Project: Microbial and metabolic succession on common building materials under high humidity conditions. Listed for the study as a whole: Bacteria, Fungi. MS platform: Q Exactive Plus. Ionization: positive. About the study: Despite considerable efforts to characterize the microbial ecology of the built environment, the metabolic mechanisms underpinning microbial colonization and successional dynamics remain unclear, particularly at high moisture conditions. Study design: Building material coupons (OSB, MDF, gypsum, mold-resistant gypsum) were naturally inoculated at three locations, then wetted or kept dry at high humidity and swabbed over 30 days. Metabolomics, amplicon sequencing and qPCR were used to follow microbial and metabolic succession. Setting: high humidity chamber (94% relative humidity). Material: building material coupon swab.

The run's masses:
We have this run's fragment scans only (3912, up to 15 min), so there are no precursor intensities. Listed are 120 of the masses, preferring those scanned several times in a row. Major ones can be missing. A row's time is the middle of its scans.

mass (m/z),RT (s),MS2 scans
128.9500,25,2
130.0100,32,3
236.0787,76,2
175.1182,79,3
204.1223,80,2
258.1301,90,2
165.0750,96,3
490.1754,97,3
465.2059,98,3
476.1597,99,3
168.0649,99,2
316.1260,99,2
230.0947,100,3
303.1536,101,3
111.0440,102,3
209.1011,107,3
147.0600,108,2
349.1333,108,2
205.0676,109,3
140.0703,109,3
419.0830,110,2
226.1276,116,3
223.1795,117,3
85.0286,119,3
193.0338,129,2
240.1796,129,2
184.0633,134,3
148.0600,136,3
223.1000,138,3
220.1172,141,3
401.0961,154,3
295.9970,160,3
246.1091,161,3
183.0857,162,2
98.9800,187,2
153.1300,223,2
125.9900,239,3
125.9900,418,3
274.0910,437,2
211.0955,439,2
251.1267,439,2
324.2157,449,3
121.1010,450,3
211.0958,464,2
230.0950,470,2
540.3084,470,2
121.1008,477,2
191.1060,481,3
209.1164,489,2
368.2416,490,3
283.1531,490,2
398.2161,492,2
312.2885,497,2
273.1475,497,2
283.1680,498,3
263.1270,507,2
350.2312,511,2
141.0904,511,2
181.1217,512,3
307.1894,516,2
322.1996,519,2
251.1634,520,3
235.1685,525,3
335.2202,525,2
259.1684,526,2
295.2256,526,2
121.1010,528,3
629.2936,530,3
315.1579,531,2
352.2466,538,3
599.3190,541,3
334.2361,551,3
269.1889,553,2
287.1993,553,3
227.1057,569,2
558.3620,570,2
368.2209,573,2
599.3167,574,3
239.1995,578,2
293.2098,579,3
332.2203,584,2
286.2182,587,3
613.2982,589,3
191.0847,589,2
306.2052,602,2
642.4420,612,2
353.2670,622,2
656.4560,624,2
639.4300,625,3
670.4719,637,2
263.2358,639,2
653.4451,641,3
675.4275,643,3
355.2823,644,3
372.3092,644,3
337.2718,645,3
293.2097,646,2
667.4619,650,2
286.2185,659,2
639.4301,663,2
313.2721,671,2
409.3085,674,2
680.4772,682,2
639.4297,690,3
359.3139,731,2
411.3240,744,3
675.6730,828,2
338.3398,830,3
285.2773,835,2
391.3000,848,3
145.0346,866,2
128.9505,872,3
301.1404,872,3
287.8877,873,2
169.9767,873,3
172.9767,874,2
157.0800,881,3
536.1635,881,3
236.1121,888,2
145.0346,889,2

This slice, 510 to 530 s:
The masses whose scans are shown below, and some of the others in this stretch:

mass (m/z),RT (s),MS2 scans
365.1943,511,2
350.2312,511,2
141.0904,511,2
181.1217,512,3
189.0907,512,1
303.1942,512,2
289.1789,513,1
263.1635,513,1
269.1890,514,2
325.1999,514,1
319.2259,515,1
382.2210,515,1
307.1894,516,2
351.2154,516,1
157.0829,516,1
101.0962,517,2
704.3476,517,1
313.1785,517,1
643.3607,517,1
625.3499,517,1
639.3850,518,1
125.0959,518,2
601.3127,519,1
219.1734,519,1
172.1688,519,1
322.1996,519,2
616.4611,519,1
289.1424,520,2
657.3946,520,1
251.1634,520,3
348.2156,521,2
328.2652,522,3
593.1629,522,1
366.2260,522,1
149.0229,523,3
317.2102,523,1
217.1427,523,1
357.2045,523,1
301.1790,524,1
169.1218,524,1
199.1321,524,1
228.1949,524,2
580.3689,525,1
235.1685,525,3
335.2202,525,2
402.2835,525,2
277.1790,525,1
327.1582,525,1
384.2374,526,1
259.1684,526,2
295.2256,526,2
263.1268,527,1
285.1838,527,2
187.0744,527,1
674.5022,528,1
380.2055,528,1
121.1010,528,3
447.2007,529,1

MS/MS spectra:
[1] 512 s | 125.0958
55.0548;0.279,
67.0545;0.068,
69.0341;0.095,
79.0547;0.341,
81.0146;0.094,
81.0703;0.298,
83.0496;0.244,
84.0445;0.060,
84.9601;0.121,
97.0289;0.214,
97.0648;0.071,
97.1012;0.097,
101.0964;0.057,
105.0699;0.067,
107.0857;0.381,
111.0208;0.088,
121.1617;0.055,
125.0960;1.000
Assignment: The ion is C8H13O+. Confidence 0.99.
Annotated peaks:
m/z 55.0548 C4H7+ (C4H6O lost)
m/z 67.0545 C5H7+ (C3H6O lost)
m/z 69.0341 C4H5O+ (C4H8 lost)
m/z 79.0547 C6H7+ (C2H6O lost)
m/z 81.0703 C6H9+ (C2H4O lost)
m/z 83.0496 C5H7O+ (C3H6 lost)
m/z 97.0648 C6H9O+ (C2H4 lost)
m/z 97.1012 C7H13+ (CO lost)
m/z 107.0857 C8H11+ (H2O lost)
m/z 125.0960 precursor

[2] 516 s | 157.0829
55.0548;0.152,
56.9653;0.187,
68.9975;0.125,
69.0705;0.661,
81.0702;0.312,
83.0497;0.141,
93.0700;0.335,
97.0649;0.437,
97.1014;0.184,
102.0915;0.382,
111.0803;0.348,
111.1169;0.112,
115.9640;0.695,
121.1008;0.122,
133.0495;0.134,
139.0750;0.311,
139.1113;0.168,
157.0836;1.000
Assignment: The ion is C6H14NaO3+. This ion alone may not settle the call.

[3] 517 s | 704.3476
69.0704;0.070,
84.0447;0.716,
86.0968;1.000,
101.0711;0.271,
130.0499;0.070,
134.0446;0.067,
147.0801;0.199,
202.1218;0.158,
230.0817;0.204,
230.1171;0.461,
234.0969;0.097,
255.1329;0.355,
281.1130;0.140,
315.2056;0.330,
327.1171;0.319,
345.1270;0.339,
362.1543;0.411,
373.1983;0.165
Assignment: By mass alone: 130.0499 C5H8NO3+, 101.0711 C4H9N2O+, 86.0968 C5H12N+, 84.0447 C4H6NO+, 69.0704 C5H9+. Often a marker: 86.0968 (leucine or isoleucine immonium), 84.0447 (glutamate or glutamine fragment); isomers are possible.

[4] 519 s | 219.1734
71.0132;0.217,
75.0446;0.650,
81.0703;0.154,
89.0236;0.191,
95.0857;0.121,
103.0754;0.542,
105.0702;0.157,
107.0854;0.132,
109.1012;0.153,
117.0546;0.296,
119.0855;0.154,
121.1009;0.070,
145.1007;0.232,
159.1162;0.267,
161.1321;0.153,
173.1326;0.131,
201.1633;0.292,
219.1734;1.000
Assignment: The ion is C15H23O+. Confidence 1.00.
Annotated peaks:
m/z 81.0703 C6H9+
m/z 95.0857 C7H11+
m/z 105.0702 C8H9+
m/z 107.0854 C8H11+
m/z 109.1012 C8H13+
m/z 119.0855 C9H11+
m/z 121.1009 C9H13+ (C6H10O lost)
m/z 145.1007 C11H13+ (C4H10O lost)
m/z 159.1162 C12H15+ (C3H8O lost)
m/z 161.1321 C12H17+ (C3H6O lost)
m/z 173.1326 C13H17+ (C2H6O lost)
m/z 201.1633 C15H21+ (H2O lost)
m/z 219.1734 precursor

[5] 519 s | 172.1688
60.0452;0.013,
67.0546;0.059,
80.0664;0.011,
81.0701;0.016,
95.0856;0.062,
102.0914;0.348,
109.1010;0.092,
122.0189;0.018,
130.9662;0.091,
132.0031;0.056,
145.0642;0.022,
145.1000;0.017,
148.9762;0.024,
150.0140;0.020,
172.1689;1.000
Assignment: The ion is C10H22NO+. Confidence 1.00.
Annotated peaks:
m/z 67.0546 C5H7+
m/z 81.0701 C6H9+
m/z 95.0856 C7H11+
m/z 109.1010 C8H13+
m/z 172.1689 precursor

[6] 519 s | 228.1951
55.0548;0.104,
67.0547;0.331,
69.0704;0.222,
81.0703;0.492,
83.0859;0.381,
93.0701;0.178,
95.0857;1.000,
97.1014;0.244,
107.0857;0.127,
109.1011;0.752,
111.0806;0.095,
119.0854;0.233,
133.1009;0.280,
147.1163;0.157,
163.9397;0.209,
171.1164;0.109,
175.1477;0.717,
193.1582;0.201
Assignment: The ion is C13H26NO2+. Confidence 1.00.
Annotated peaks:
m/z 55.0548 C4H7+
m/z 67.0547 C5H7+
m/z 69.0704 C5H9+
m/z 81.0703 C6H9+
m/z 83.0859 C6H11+
m/z 93.0701 C7H9+
m/z 95.0857 C7H11+
m/z 97.1014 C7H13+
m/z 107.0857 C8H11+
m/z 109.1011 C8H13+
m/z 111.0806 C7H11O+
m/z 119.0854 C9H11+
m/z 133.1009 C10H13+
m/z 147.1163 C11H15+
m/z 175.1477 C13H19+ (2 H2O + NH3 lost)
m/z 193.1582 C13H21O+ (H2O + NH3 lost)

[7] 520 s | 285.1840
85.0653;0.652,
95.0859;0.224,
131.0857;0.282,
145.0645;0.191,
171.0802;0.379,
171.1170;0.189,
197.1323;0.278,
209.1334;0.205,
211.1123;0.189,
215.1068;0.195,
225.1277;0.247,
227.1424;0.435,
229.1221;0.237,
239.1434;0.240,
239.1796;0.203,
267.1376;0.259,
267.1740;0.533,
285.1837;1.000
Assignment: The ion is C19H25O2+. Confidence 1.00.
Annotated peaks:
m/z 85.0653 C5H9O+
m/z 95.0859 C7H11+
m/z 131.0857 C10H11+
m/z 145.0645 C10H9O+
m/z 171.0802 C12H11O+
m/z 171.1170 C13H15+
m/z 197.1323 C15H17+ (C4H8O2 lost)
m/z 211.1123 C15H15O+ (C4H10O lost)
m/z 215.1068 C14H15O2+ (C5H10 lost)
m/z 225.1277 C16H17O+ (C3H8O lost)
m/z 227.1424 C16H19O+ (C3H6O lost)
m/z 229.1221 C15H17O2+ (C4H8 lost)
m/z 239.1434 C17H19O+ (C2H6O lost)
m/z 239.1796 C18H23+ (CH2O2 lost)
m/z 267.1740 C19H23O+ (H2O lost)
m/z 285.1837 precursor

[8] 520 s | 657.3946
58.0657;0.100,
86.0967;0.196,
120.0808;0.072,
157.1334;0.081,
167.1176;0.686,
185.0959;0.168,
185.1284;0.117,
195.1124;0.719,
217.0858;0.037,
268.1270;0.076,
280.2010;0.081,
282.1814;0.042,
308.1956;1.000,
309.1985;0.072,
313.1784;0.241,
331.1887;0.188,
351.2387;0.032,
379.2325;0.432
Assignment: By mass alone: 157.1334 C8H17N2O+, 120.0808 C8H10N+, 86.0967 C5H12N+, 58.0657 C3H8N+. Often a marker: 86.0967 (leucine or isoleucine immonium); isomers are possible.

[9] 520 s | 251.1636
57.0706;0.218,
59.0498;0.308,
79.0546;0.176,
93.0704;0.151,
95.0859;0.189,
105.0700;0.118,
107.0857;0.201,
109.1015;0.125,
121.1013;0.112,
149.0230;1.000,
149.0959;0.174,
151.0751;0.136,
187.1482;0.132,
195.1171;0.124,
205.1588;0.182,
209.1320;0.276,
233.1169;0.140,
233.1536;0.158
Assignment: Likely formula C15H22O3 ([M+H]+, ion C15H23O3+). Confidence 0.93.
Annotated peaks:
m/z 57.0706 C4H9+
m/z 59.0498 C3H7O+
m/z 79.0546 C6H7+
m/z 93.0704 C7H9+
m/z 95.0859 C7H11+
m/z 105.0700 C8H9+
m/z 107.0857 C8H11+
m/z 109.1015 C8H13+
m/z 121.1013 C9H13+
m/z 149.0959 C10H13O+
m/z 151.0751 C9H11O2+
m/z 187.1482 C14H19+ (CH2O2 + H2O lost)
m/z 205.1588 C14H21O+ (CH2O2 lost)
m/z 233.1536 C15H21O2+ (H2O lost)

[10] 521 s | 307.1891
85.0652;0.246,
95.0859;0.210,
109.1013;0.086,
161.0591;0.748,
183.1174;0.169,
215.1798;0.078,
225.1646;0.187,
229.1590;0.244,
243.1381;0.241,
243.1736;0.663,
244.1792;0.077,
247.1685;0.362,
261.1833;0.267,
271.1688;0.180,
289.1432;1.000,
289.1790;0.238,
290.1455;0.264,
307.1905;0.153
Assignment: The ion is C18H27O4+. Confidence 1.00.
Annotated peaks:
m/z 85.0652 C5H9O+
m/z 95.0859 C7H11+
m/z 109.1013 C8H13+
m/z 161.0591 C10H9O2+
m/z 215.1798 C16H23+ (C2H4O4 lost)
m/z 225.1646 C17H21+
m/z 229.1590 C16H21O+ (C2H6O3 lost)
m/z 243.1381 C16H19O2+
m/z 243.1736 C17H23O+ (CH2O2 + H2O lost)
m/z 247.1685 C16H23O2+ (C2H4O2 lost)
m/z 271.1688 C18H23O2+ (2 H2O lost)
m/z 289.1790 C18H25O3+ (H2O lost)
m/z 307.1905 precursor

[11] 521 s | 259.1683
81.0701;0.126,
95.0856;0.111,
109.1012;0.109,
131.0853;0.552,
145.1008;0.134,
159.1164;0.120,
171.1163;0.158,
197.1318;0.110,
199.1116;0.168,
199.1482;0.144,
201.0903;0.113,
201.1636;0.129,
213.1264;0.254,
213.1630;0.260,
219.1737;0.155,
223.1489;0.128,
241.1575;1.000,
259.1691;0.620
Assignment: The ion is C17H23O2+. Confidence 1.00.
Annotated peaks:
m/z 81.0701 C6H9+
m/z 95.0856 C7H11+
m/z 109.1012 C8H13+
m/z 131.0853 C10H11+
m/z 145.1008 C11H13+
m/z 159.1164 C12H15+
m/z 171.1163 C13H15+ (C4H8O2 lost)
m/z 197.1318 C15H17+ (C2H6O2 lost)
m/z 199.1116 C14H15O+ (C3H8O lost)
m/z 199.1482 C15H19+ (C2H4O2 lost)
m/z 201.0903 C13H13O2+ (C4H10 lost)
m/z 201.1636 C15H21+ (C2H2O2 lost)
m/z 213.1264 C15H17O+ (C2H6O lost)
m/z 213.1630 C16H21+ (CH2O2 lost)
m/z 223.1489 C17H19+ (2 H2O lost)
m/z 241.1575 C17H21O+ (H2O lost)
m/z 259.1691 precursor

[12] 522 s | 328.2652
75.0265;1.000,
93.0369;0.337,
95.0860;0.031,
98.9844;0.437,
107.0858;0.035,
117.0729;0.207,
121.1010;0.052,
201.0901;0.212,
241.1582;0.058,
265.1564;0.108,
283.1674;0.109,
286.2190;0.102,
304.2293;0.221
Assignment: Neutral losses: C3H6 to 286.2190. By mass alone: 121.1010 C9H13+.

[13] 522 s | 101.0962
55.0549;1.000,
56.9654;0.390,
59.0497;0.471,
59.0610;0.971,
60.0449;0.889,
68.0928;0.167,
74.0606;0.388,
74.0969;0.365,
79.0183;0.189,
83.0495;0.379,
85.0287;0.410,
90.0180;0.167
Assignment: Likely formula C6H12O ([M+H]+, ion C6H13O+).

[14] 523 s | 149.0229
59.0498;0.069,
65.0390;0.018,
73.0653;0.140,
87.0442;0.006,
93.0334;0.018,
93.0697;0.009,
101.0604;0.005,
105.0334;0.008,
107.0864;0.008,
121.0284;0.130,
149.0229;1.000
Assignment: The ion is C8H5O3+.

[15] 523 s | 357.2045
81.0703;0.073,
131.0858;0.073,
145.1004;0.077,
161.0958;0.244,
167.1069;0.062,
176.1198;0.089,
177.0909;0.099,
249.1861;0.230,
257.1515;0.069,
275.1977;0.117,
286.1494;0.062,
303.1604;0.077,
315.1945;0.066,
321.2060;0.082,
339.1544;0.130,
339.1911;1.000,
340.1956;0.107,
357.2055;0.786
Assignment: Ion formula probably C22H29O4+.

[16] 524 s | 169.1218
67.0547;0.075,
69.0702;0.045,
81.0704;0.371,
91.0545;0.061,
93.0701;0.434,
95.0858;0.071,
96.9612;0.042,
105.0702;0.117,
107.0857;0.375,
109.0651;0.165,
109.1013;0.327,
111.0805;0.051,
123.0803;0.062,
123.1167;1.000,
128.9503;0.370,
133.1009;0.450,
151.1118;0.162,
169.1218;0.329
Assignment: Likely formula C10H16O2 ([M+H]+, ion C10H17O2+). Confidence 0.93.
Annotated peaks:
m/z 67.0547 C5H7+
m/z 69.0702 C5H9+
m/z 81.0704 C6H9+ (C4H8O2 lost)
m/z 91.0545 C7H7+
m/z 93.0701 C7H9+ (C3H8O2 lost)
m/z 95.0858 C7H11+ (C3H6O2 lost)
m/z 105.0702 C8H9+
m/z 107.0857 C8H11+ (C2H6O2 lost)
m/z 109.0651 C7H9O+ (C3H8O lost)
m/z 109.1013 C8H13+ (C2H4O2 lost)
m/z 111.0805 C7H11O+ (C3H6O lost)
m/z 123.0803 C8H11O+ (C2H6O lost)
m/z 123.1167 C9H15+ (CH2O2 lost)
m/z 133.1009 C10H13+ (2 H2O lost)
m/z 151.1118 C10H15O+ (H2O lost)
m/z 169.1218 precursor

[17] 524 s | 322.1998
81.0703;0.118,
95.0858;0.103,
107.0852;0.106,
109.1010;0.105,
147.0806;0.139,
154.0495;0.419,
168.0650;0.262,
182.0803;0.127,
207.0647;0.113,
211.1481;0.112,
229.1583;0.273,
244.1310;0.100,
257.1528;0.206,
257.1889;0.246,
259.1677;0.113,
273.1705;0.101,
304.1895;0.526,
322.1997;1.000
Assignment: The ion is C18H28NO4+. Confidence 0.97.
Structure candidates for C18H27NO4 [M+H]+, most likely first:
CCC1Oc2ccn(OC)c(=O)c2C2C(C)CC(C)C(O)C12C (19%)
something else (81%)
Annotated peaks:
m/z 81.0703 C6H9+
m/z 95.0858 C7H11+
m/z 107.0852 C8H11+
m/z 109.1010 C8H13+
m/z 147.0806 C10H11O+
m/z 154.0495 C7H8NO3+
m/z 168.0650 C8H10NO3+
m/z 182.0803 C9H12NO3+
m/z 207.0647 C11H11O4+
m/z 211.1481 C16H19+
m/z 229.1583 C16H21O+ (C2H7NO3 lost)
m/z 257.1528 C17H21O2+
m/z 304.1895 C18H26NO3+ (H2O lost)
m/z 322.1997 precursor

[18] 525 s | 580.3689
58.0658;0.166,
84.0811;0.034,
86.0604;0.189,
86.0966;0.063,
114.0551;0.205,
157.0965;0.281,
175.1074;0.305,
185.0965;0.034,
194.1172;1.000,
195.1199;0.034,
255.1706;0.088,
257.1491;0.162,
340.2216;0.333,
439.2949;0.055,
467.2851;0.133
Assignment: [M+H]+ of C29H49N5O7; probably 3-Valinedestruxin B, CCC(C)C1NC(=O)C2CCCN2C(=O)C(CC(C)C)OC(=O)CCNC(=O)C(C)N(C)C(=O)C(C(C)C)NC1=O or a near isomer. Confidence 0.77. Likely class: Peptidomimetics.
Annotated peaks:
m/z 58.0658 C3H8N+
m/z 86.0604 C4H8NO+
m/z 86.0966 C5H12N+
m/z 114.0551 C5H8NO2+
m/z 157.0965 C7H13N2O2+
m/z 175.1074 C7H15N2O3+
m/z 194.1172 C11H16NO2+
m/z 255.1706 C13H23N2O3+
m/z 257.1491 C12H21N2O4+
m/z 340.2216 C17H30N3O4+
m/z 439.2949 C27H39N2O3+
m/z 467.2851 C23H39N4O6+

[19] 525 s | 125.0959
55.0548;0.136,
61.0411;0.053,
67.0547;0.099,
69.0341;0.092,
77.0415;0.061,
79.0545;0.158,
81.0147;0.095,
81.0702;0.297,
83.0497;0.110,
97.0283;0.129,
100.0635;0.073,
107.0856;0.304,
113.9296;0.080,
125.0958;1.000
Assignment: The ion is C8H13O+. Possibly formed in the source. Confidence 0.95.
Annotated peaks:
m/z 55.0548 C4H7+ (C4H6O lost)
m/z 67.0547 C5H7+ (C3H6O lost)
m/z 69.0341 C4H5O+ (C4H8 lost)
m/z 79.0545 C6H7+ (C2H6O lost)
m/z 81.0702 C6H9+ (C2H4O lost)
m/z 83.0497 C5H7O+ (C3H6 lost)
m/z 107.0856 C8H11+ (H2O lost)
m/z 125.0958 precursor

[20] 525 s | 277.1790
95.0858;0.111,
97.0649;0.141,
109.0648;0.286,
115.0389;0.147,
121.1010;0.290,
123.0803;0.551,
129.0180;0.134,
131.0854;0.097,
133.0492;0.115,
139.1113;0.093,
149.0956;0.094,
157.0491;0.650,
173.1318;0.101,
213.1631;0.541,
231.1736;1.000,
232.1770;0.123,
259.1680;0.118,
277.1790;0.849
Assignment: Tentatively 13-Keto-8(14)-Podocarpen-18-oic acid, CC1(C(=O)O)CCCC2(C)C3CCC(=O)C=C3CCC12 (C17H24O3, [M+H]+). Confidence 0.59.
Structure candidates for C17H24O3 [M+H]+, most likely first:
13-Keto-8(14)-Podocarpen-18-oic acid, CC1(C(=O)O)CCCC2(C)C3CCC(=O)C=C3CCC12 (59%)
CC1(C(=O)O)CCC2C(CCC3=CC(=O)CCC32C)C1 (4%)
CC(C)=C1CC(C)(C(=O)O)C23CCCC12CC(=O)CC3 (3%)
something else (34%)
Annotated peaks:
m/z 95.0858 C7H11+
m/z 97.0649 C6H9O+
m/z 109.0648 C7H9O+
m/z 115.0389 C5H7O3+
m/z 121.1010 C9H13+
m/z 123.0803 C8H11O+
m/z 131.0854 C10H11+
m/z 139.1113 C9H15O+
m/z 149.0956 C10H13O+
m/z 173.1318 C13H17+
m/z 213.1631 C16H21+ (CH2O2 + H2O lost)
m/z 231.1736 C16H23O+ (CH2O2 lost)
m/z 259.1680 C17H23O2+ (H2O lost)
m/z 277.1790 precursor

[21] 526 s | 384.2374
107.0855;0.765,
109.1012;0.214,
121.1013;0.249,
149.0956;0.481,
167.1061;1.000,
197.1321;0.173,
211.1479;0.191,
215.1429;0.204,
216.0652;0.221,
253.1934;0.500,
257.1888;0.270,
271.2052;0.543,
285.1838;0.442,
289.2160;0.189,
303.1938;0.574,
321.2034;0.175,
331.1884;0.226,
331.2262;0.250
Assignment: Likely formula C20H30O6 ([M+NH4]+, ion C20H34NO6+). Confidence 0.89.
Annotated peaks:
m/z 107.0855 C8H11+
m/z 109.1012 C8H13+
m/z 121.1013 C9H13+
m/z 149.0956 C10H13O+
m/z 167.1061 C10H15O2+
m/z 197.1321 C15H17+
m/z 211.1479 C16H19+
m/z 257.1888 C18H25O+
m/z 271.2052 C19H27O+
m/z 285.1838 C19H25O2+
m/z 289.2160 C19H29O2+ (CH5NO4 lost)

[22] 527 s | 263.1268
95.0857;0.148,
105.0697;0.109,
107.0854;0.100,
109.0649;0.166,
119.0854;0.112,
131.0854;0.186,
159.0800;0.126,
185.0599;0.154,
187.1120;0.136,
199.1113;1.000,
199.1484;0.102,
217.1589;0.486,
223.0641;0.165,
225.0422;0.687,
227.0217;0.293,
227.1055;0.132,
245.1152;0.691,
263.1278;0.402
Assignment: Likely formula C15H18O4 ([M+H]+, ion C15H19O4+).

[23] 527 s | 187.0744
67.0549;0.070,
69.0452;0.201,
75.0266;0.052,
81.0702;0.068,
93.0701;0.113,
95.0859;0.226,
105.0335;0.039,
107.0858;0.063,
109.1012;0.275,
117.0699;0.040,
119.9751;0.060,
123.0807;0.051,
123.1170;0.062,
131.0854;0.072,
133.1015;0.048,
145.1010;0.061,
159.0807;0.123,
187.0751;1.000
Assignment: Ion formula probably C12H11O2+.

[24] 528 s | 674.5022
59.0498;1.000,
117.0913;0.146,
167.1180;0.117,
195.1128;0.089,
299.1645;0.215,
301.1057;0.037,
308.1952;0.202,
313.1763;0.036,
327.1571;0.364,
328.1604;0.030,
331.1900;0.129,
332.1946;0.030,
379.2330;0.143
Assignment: By mass alone: 167.1180 C9H15N2O+, 117.0913 C6H13O2+, 59.0498 C3H7O+.

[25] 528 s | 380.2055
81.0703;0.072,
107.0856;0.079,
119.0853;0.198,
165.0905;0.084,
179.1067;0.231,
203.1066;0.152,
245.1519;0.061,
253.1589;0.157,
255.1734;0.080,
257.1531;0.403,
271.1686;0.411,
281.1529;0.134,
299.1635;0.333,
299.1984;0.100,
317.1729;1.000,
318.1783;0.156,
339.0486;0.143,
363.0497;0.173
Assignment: Likely formula C20H26O6 ([M+NH4]+, ion C20H30NO6+). Confidence 0.93.
Annotated peaks:
m/z 81.0703 C6H9+
m/z 107.0856 C8H11+
m/z 119.0853 C9H11+
m/z 165.0905 C10H13O2+
m/z 179.1067 C11H15O2+
m/z 203.1066 C13H15O2+
m/z 253.1589 C18H21O+
m/z 255.1734 C18H23O+
m/z 257.1531 C17H21O2+
m/z 271.1686 C18H23O2+
m/z 281.1529 C19H21O2+
m/z 299.1635 C19H23O3+

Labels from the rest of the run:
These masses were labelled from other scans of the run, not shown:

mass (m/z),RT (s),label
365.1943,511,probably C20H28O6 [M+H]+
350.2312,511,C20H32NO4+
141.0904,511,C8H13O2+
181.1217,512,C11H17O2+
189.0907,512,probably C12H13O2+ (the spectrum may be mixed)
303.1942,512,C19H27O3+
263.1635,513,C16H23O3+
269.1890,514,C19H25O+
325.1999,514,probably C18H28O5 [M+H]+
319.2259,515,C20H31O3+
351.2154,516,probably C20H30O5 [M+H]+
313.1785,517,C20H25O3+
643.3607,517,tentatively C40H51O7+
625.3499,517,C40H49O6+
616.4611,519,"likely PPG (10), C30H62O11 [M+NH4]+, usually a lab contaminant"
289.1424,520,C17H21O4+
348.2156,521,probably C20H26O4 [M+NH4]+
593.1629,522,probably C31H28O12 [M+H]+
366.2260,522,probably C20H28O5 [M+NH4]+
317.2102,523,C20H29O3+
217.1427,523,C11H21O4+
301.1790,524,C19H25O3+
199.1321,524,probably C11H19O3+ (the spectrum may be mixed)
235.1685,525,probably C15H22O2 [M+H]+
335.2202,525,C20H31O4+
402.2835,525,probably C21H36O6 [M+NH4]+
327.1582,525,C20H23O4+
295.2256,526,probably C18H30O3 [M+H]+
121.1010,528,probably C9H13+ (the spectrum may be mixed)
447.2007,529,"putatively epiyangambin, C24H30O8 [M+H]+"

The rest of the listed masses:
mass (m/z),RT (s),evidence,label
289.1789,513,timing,probably [M+H-2H2O]+ of the molecule that gives 325.1999 (C18H28O5)
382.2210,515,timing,probably [M+NH4]+ of the molecule that gives 365.1943 (C20H28O6)
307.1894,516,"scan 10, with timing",probably [M+H-H2O]+ of the molecule that gives 325.1999 (C18H28O5)
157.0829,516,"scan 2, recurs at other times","probably C6H14NaO3+ (perhaps background, or a peak's tail)"
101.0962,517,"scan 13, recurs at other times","probably C6H12O [M+H]+ (perhaps background, or a peak's tail)"
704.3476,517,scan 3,unknown
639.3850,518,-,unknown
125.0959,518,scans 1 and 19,C8H13O+
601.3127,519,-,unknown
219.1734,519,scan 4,C15H23O+
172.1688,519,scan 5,C10H22NO+
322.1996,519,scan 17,C18H28NO4+
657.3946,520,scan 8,unknown
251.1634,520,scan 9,probably C15H22O3 [M+H]+
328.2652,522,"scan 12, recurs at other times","unknown (perhaps background, or a peak's tail)"
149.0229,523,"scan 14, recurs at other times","probably C8H5O3+ (perhaps background, or a peak's tail)"
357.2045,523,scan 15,tentatively C22H29O4+
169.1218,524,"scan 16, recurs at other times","probably C10H16O2 [M+H]+ (perhaps background, or a peak's tail)"
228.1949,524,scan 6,C13H26NO2+
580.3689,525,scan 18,"likely 3-Valinedestruxin B or an isomer, C29H49N5O7 [M+H]+"
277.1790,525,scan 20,"tentatively 13-Keto-8(14)-Podocarpen-18-oic acid, C17H24O3 [M+H]+"
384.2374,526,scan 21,probably C20H30O6 [M+NH4]+
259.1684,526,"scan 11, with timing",probably [M+H-H2O]+ of the molecule that gives 277.1790 (tentatively 13-Keto-8(14)-Podocarpen-18-oic acid)
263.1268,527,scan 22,probably C15H18O4 [M+H]+
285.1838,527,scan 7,C19H25O2+
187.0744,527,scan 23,tentatively C12H11O2+
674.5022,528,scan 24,unknown
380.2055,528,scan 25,probably C20H26O6 [M+NH4]+

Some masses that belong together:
- At 511 s, 2 masses probably come from one molecule, C20H28O6: 365.1943 [M+H]+ and 382.2210 [M+NH4]+.
- At 514 s, 3 masses probably come from one molecule, C18H28O5: 325.1999 [M+H]+, 307.1894 [M+H-H2O]+ and 289.1789 [M+H-2H2O]+.
- At 525 s, 2 masses probably come from one molecule, tentatively 13-Keto-8(14)-Podocarpen-18-oic acid (C17H24O3): 277.1790 [M+H]+ and 259.1684 [M+H-H2O]+.